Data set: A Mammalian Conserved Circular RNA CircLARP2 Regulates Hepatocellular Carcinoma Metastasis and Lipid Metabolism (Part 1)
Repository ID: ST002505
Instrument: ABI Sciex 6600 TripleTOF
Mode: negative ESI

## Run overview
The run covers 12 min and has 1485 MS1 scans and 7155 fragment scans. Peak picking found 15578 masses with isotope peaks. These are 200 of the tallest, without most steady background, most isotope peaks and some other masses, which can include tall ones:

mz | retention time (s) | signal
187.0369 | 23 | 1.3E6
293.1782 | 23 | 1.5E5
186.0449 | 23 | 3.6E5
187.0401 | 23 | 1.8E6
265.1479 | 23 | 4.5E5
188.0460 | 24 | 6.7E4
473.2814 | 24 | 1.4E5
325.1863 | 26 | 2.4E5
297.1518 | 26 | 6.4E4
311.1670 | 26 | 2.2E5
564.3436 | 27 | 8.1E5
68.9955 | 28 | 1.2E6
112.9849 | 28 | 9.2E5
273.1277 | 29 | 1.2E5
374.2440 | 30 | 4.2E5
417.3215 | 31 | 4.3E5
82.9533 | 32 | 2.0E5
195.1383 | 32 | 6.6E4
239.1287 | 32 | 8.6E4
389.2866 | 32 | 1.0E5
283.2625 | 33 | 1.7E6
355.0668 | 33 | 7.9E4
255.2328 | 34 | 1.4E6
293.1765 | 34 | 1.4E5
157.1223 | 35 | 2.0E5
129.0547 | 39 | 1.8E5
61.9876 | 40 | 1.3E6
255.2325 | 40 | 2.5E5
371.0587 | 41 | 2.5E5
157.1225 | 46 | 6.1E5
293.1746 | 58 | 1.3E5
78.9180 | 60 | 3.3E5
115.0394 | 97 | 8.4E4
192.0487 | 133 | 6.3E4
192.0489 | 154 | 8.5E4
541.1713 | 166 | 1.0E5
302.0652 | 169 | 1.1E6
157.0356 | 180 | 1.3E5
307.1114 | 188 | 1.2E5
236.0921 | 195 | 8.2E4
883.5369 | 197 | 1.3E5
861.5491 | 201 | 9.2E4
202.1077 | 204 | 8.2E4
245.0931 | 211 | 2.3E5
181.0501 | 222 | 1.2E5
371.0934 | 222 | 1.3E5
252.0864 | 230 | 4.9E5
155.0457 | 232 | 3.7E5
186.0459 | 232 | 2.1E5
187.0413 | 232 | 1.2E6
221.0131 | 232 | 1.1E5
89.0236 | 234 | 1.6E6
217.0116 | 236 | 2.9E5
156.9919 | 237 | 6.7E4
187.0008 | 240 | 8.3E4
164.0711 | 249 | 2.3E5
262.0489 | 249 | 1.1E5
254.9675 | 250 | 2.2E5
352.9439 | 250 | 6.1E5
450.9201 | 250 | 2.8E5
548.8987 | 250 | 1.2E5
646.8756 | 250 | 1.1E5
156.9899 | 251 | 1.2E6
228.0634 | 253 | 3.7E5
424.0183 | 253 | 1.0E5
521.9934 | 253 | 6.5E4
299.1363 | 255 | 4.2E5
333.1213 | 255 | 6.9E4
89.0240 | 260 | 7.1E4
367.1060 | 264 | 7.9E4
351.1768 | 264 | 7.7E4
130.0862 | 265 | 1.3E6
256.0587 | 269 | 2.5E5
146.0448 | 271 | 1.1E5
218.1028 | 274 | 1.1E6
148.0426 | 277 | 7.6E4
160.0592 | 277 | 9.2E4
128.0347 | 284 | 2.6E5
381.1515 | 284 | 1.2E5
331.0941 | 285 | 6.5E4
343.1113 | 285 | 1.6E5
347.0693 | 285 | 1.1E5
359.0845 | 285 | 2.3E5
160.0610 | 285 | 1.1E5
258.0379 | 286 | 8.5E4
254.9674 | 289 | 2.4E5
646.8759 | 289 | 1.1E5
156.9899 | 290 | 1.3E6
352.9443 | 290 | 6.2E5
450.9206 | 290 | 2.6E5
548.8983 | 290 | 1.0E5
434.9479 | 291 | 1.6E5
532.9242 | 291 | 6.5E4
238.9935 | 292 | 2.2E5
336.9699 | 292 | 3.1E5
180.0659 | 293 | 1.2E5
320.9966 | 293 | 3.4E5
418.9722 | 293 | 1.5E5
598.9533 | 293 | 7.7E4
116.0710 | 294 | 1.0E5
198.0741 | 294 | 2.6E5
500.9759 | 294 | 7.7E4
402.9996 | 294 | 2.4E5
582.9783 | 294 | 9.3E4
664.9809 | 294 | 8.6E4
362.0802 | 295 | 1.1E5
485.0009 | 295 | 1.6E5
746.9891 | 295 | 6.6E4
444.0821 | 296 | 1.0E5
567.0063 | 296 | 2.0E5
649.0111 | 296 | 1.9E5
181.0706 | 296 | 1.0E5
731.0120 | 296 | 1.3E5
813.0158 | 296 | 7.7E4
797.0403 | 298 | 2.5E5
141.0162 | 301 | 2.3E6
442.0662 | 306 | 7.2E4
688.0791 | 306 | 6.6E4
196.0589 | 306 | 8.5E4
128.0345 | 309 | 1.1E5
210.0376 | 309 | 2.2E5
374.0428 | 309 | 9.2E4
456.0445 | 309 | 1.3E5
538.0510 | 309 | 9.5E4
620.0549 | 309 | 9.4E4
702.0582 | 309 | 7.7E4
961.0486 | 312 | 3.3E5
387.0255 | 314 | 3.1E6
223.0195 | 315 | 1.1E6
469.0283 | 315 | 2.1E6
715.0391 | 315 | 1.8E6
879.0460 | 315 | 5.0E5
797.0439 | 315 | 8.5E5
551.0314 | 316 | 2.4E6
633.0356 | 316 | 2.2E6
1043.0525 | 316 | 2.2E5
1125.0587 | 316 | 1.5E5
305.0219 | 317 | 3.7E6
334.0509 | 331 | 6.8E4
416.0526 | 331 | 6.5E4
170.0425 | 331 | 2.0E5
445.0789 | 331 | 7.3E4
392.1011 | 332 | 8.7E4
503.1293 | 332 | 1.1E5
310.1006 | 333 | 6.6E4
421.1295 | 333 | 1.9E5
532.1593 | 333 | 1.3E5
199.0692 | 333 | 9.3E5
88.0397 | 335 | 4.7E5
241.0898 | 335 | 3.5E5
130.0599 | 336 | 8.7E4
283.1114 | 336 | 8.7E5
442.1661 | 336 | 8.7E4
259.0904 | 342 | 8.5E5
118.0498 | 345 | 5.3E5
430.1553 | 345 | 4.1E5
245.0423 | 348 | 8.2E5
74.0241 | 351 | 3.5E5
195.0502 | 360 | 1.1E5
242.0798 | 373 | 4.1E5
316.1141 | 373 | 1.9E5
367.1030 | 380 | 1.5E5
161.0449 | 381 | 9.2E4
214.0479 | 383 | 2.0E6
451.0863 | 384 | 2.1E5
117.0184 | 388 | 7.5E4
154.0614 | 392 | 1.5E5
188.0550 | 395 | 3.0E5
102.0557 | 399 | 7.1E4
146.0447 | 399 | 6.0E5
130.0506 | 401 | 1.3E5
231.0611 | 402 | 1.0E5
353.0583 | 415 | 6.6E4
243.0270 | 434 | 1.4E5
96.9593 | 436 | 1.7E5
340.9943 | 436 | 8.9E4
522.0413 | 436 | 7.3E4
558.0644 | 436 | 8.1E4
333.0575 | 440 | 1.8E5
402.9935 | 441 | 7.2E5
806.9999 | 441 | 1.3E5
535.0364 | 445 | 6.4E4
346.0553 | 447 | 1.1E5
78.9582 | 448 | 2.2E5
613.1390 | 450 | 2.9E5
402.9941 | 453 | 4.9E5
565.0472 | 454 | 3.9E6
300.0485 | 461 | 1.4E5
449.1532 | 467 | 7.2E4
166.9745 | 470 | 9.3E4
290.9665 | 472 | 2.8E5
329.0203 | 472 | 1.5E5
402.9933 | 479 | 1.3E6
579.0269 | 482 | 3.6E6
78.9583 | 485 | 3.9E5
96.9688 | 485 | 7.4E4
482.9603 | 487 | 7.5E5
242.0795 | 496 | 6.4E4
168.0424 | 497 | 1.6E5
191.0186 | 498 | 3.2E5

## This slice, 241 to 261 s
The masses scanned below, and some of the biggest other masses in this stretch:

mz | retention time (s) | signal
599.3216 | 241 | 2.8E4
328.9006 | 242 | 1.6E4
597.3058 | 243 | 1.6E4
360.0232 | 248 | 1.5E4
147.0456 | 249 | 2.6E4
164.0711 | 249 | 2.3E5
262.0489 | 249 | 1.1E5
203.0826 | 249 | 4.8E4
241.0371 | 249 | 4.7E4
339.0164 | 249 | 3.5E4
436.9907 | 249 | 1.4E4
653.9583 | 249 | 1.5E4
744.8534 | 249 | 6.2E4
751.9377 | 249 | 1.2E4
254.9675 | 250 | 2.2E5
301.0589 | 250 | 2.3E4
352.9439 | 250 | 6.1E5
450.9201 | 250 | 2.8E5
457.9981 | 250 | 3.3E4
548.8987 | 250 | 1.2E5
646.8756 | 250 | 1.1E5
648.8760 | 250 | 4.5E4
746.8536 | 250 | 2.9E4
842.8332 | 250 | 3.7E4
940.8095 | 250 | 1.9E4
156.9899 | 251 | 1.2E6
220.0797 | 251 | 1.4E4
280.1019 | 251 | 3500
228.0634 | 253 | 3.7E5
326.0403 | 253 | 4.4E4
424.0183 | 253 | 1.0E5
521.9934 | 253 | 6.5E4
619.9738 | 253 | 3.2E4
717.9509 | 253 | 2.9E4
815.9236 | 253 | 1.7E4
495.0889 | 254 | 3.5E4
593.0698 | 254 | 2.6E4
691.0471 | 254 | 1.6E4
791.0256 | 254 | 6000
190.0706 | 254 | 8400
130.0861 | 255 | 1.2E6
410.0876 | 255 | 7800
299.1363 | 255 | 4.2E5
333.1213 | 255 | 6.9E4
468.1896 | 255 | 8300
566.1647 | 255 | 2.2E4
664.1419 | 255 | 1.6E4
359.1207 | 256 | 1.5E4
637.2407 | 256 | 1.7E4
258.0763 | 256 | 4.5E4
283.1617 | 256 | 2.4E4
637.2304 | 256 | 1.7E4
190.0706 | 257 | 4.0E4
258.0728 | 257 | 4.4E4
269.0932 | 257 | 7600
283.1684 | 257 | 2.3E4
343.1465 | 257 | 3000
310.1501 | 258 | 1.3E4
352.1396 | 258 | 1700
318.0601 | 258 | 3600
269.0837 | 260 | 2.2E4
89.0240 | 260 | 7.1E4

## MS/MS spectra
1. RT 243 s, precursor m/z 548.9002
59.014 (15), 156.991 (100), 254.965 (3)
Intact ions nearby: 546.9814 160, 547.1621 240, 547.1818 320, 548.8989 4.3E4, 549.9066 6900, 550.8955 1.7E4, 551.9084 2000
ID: Probably not a sample metabolite as such: salt cluster ion, C6H8O14F6P2Na3-.

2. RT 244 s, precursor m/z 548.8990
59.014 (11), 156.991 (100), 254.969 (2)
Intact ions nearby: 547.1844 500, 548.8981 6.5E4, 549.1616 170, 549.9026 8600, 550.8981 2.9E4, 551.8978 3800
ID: Probably not a sample metabolite as such: salt cluster ion, C6H8O14F6P2Na3-.

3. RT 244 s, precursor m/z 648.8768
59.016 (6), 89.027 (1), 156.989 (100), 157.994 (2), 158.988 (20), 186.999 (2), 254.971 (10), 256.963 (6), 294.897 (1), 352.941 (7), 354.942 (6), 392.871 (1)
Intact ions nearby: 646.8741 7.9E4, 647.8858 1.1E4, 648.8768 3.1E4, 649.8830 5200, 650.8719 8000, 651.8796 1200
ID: Probably not a sample metabolite as such: salt cluster ion, C11H13O18Na6K2-.

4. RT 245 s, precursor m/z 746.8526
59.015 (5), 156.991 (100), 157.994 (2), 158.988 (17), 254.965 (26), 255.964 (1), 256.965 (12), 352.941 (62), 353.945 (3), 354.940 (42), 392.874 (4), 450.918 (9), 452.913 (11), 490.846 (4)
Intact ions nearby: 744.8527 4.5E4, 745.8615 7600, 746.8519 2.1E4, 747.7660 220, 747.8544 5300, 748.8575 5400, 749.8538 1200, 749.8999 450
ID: Probably not a sample metabolite as such: salt cluster ion, C11H16O22PNa6K2-.

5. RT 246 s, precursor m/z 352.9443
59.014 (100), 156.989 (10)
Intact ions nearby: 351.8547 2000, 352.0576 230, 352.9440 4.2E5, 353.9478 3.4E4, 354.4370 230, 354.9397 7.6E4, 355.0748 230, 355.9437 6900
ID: Probably not a sample metabolite as such: salt cluster ion, C6H12O10PK2-.

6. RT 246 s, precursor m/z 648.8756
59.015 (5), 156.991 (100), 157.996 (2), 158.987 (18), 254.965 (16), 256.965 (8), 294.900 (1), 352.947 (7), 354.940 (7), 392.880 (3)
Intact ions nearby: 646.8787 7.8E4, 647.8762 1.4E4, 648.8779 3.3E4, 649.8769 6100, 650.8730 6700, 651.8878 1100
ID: Probably not a sample metabolite as such: salt cluster ion, C11H13O18Na6K2-.

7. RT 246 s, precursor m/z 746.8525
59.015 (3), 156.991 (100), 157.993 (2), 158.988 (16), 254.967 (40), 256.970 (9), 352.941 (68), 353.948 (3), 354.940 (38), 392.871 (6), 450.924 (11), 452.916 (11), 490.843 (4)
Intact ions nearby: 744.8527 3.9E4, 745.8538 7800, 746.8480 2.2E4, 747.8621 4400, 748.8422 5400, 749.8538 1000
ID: Probably not a sample metabolite as such: salt cluster ion, C11H16O22PNa6K2-.

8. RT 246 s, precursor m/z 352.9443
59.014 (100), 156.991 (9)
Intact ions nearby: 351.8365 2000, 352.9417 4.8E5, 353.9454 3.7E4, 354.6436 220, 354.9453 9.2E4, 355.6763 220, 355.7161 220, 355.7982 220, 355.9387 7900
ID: Probably not a sample metabolite as such: salt cluster ion, C6H12O10PK2-.

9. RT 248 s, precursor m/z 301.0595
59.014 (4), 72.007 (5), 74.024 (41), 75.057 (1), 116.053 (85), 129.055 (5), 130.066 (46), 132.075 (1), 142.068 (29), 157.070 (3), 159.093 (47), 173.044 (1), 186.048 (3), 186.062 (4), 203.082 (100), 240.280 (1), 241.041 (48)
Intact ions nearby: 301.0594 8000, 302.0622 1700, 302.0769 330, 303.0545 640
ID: Losses from the precursor: H3PO4 to 203.082. Fragments with one fitting formula: 130.066 C9H8N-, 74.024 C2H4NO2-. No confident formula. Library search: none.

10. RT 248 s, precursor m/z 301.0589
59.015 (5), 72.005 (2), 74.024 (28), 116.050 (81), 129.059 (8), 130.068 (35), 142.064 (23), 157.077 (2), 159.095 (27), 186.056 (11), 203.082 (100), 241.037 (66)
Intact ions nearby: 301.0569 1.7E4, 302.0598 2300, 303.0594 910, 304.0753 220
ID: Losses from the precursor: C2H4O2 to 241.037, H3PO4 to 203.082. Candidate ion formulas, none certain: C11H14N2O6P-, score 0.72. The first would be C11H15N2O6P as [M-H]-. Under C11H14N2O6P-: peaks explained: 241.037 C9H10N2O4P-, 203.082 C11H11N2O2-, 116.050 C8H6N-, 74.024 C2H4NO2-, 59.015 C2H3O2-. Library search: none.

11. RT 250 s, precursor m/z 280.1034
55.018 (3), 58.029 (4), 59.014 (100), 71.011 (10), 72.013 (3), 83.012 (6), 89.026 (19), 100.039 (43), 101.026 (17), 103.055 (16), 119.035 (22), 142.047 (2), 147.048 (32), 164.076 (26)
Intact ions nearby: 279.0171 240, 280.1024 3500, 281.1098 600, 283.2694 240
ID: Ion C10H18NO8-, likely [M-H]- of C10H19NO8; structure open.
Ranked candidates:
N-(3,4,5,6,7,8-hexahydroxy-1-oxooctan-2-yl)acetamide, CC(=O)NC(C=O)C(O)C(O)C(O)C(O)C(O)CO as [M-H]-: 0.28
N-Acetyl-D-Mannosamine, CC(=O)NC(C=O)C(O)C(O)C(O)CO as [M+CH3COO]-: 0.09
O=CC(NC(=O)CC(O)CO)C(O)C(O)C(O)CO as [M-H]- (in silico): 0.04
something else: 0.59
Fragment ions:
m/z 58.029 C2H4NO-
m/z 59.014 C2H3O2-
m/z 100.039 C4H6NO2-
m/z 103.055 C8H7-
m/z 119.035 C4H7O4-

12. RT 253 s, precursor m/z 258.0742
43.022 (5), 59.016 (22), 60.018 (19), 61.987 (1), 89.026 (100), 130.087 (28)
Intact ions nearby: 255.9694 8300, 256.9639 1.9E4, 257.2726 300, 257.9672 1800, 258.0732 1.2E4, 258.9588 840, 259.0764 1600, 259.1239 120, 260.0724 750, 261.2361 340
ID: Candidate ion formulas, none certain: C7H17NO7P-, score 0.51; C9H12N3O6-, score 0.12. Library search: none.

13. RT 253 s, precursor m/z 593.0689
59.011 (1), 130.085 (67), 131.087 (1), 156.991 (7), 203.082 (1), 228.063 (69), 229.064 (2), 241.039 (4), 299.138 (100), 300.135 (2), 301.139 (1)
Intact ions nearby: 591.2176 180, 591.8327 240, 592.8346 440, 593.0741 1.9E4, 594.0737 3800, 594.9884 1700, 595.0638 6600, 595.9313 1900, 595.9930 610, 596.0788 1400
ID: Candidate ion formulas, none certain: C19H23N4O14P2-, score 0.33. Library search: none.

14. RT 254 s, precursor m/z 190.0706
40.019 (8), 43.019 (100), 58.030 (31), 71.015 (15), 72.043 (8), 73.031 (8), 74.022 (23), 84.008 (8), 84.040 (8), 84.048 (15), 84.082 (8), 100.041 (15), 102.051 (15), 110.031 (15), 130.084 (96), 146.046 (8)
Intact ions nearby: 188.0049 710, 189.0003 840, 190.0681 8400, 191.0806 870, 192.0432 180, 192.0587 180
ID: [M-H]- of C7H13NO5; best candidate, uncertain: N-lactoylthreonine, CC(O)C(=O)NC(C(=O)O)C(C)O. Much of the strong signal is not assigned to this ion.

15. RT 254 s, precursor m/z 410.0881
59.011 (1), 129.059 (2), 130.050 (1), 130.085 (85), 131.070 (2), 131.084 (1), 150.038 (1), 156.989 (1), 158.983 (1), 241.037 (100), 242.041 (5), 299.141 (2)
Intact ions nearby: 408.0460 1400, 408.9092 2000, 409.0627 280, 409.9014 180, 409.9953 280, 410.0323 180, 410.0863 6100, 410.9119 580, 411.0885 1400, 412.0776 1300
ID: No confident formula. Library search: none.

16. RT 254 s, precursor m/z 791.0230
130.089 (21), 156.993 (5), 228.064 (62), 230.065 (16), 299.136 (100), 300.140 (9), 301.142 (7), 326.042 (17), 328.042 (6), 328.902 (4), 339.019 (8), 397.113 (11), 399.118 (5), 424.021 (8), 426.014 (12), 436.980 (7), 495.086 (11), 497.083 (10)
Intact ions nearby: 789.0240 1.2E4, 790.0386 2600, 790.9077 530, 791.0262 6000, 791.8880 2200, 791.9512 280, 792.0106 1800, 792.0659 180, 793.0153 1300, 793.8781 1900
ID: Best ion formula, uncertain: C32H23O20S2-.

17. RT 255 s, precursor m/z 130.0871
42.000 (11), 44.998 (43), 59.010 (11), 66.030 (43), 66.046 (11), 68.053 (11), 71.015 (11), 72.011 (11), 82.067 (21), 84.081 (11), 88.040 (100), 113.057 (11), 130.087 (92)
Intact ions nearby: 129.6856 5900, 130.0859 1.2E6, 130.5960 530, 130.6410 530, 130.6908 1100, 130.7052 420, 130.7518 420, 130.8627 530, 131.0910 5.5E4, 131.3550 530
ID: Ion formula C6H12NO2-; adduct and structure open. Class: Carboxylic acids and derivatives.
Fragment ions:
m/z 44.998 CHO2-
m/z 82.067 C5H8N-
m/z 84.081 C5H10N-
m/z 88.040 C3H6NO2-
m/z 130.087 C6H12NO2- (precursor)

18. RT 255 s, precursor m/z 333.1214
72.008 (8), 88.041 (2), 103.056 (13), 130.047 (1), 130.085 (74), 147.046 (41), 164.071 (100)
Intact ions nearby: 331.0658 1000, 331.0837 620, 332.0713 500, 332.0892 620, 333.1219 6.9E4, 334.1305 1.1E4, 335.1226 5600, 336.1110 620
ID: Fragments with one fitting formula: 103.056 C8H7-, 72.008 C2H2NO2-. No confident formula. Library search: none.

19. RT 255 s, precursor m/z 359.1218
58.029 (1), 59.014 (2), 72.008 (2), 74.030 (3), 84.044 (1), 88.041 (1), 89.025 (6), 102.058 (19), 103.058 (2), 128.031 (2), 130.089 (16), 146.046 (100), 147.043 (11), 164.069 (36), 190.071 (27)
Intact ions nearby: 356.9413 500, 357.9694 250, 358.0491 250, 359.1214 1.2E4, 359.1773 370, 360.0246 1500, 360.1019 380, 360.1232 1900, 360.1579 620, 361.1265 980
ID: Fragments with one fitting formula: 89.025 C3H5O3-. No confident formula. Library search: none.

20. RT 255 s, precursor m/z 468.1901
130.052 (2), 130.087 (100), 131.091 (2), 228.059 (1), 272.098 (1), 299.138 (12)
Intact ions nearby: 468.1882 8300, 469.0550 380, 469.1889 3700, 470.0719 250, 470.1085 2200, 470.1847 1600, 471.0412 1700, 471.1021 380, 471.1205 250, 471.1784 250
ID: Candidate ion formulas, none certain: C19H34NO10S-, score 0.12. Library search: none.

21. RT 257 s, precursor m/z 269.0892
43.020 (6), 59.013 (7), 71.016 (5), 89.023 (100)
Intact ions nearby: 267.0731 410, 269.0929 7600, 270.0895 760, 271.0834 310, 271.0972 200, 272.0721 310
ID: Ion formula C9H17O9-; adduct and structure open.
Ranked candidates:
[(2S,3S,4R)-2,3,4,5-tetrahydroxypentyl] 2-hydroxypropanoate, CC(O)C(=O)OCC(O)C(O)C(O)CO as [M+HCOO]-: 0.16
CC(O)C(=O)OC(O)C(O)C(O)C(O)C(O)CO as [M-H]-: 0.09
something else: 0.75
Fragment ions:
m/z 89.023 C3H5O3-

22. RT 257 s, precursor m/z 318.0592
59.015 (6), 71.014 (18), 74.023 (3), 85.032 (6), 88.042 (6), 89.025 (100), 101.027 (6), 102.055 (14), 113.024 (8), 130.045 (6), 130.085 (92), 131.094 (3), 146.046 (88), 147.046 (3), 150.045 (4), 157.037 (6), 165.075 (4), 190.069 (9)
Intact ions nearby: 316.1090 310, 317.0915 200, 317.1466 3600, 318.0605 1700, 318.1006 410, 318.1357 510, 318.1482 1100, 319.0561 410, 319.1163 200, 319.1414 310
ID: Fragments with one fitting formula: 113.024 C5H5O3-, 102.055 C4H8NO2-, 89.025 C3H5O3-, 71.014 C3H3O2-, 59.015 C2H3O2-. No confident formula. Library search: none. The spectrum may be mixed.

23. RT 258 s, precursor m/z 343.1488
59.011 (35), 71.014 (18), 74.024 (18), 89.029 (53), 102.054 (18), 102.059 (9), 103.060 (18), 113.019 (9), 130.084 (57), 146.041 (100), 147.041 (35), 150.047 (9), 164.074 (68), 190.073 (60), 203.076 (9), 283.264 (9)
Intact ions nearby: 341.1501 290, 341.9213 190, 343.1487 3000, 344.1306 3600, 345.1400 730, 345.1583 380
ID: Fragments with one fitting formula: 74.024 C2H4NO2-, 71.014 C3H3O2-. No confident formula. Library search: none.

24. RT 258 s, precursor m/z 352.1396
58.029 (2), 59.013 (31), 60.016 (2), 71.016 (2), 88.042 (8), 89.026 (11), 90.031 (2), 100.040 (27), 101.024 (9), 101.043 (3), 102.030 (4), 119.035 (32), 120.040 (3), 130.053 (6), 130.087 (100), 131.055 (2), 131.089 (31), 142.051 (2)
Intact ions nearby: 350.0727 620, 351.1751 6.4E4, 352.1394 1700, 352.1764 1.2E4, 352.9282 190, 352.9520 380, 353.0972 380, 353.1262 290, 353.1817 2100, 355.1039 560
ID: Best ion formula, uncertain: C17H22NO7-. The spectrum may be mixed.
Fragment ions:
m/z 100.040 C4H6NO2-
m/z 101.024 C4H5O3-
m/z 119.035 C4H7O4-
m/z 130.087 C6H12NO2-

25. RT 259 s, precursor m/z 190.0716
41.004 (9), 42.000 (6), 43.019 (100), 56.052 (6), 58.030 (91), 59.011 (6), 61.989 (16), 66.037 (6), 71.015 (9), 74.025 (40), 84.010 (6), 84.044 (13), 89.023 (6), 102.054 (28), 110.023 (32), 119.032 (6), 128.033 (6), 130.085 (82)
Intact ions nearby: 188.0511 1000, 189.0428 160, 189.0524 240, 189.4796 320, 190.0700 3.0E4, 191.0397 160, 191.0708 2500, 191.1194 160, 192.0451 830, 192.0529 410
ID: Ion formula C7H12NO5-; adduct and structure open. Class: Carboxylic acids and derivatives.
Fragment ions:
m/z 41.004 C2HO-
m/z 43.019 C2H3O-
m/z 58.030 C2H4NO-
m/z 74.025 C2H4NO2-
m/z 89.023 C3H5O3-
m/z 110.023 C5H4NO2-

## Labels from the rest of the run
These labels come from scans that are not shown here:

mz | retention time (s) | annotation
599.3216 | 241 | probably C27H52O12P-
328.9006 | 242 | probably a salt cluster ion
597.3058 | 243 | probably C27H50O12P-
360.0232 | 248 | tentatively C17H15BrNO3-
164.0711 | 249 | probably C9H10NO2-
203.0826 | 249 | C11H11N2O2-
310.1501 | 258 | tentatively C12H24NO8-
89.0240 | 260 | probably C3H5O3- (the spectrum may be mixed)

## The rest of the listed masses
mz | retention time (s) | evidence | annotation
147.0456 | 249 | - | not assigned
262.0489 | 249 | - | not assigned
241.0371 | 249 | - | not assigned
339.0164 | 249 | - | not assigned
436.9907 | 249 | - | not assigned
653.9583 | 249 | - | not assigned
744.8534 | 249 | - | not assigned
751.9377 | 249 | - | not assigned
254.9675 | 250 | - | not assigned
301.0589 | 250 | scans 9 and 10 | not assigned
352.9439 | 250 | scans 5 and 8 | probably a salt cluster ion
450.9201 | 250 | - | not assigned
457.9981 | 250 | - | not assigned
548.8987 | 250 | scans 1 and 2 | probably a salt cluster ion
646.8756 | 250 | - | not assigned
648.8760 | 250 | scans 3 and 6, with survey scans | probably an isotope peak of 646.8756
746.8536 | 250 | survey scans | probably an isotope peak of 744.8534
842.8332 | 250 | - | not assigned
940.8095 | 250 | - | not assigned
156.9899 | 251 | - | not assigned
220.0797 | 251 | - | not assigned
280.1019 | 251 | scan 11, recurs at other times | probably C10H19NO8 [M-H]- (perhaps background, or a peak's tail)
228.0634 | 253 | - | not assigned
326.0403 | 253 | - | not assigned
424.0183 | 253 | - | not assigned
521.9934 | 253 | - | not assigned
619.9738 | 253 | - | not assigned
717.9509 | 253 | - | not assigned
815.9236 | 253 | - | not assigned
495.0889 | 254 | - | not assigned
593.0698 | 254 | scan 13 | not assigned
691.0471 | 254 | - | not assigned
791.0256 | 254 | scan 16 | tentatively C32H23O20S2-
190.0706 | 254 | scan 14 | tentatively N-lactoylthreonine, C7H13NO5 [M-H]- (the spectrum may be mixed)
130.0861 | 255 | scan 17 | C6H12NO2-
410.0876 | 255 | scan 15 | not assigned
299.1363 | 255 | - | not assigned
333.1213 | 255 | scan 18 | not assigned
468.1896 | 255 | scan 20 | not assigned
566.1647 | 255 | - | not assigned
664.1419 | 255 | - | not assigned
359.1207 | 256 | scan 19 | not assigned
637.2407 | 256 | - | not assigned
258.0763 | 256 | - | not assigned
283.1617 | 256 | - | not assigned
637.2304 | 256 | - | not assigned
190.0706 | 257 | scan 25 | C7H12NO5-
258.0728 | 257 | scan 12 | not assigned
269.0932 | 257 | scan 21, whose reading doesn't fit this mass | not assigned
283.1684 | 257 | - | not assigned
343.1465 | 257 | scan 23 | not assigned
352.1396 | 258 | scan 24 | tentatively C17H22NO7- (the spectrum may be mixed)
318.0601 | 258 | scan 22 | not assigned
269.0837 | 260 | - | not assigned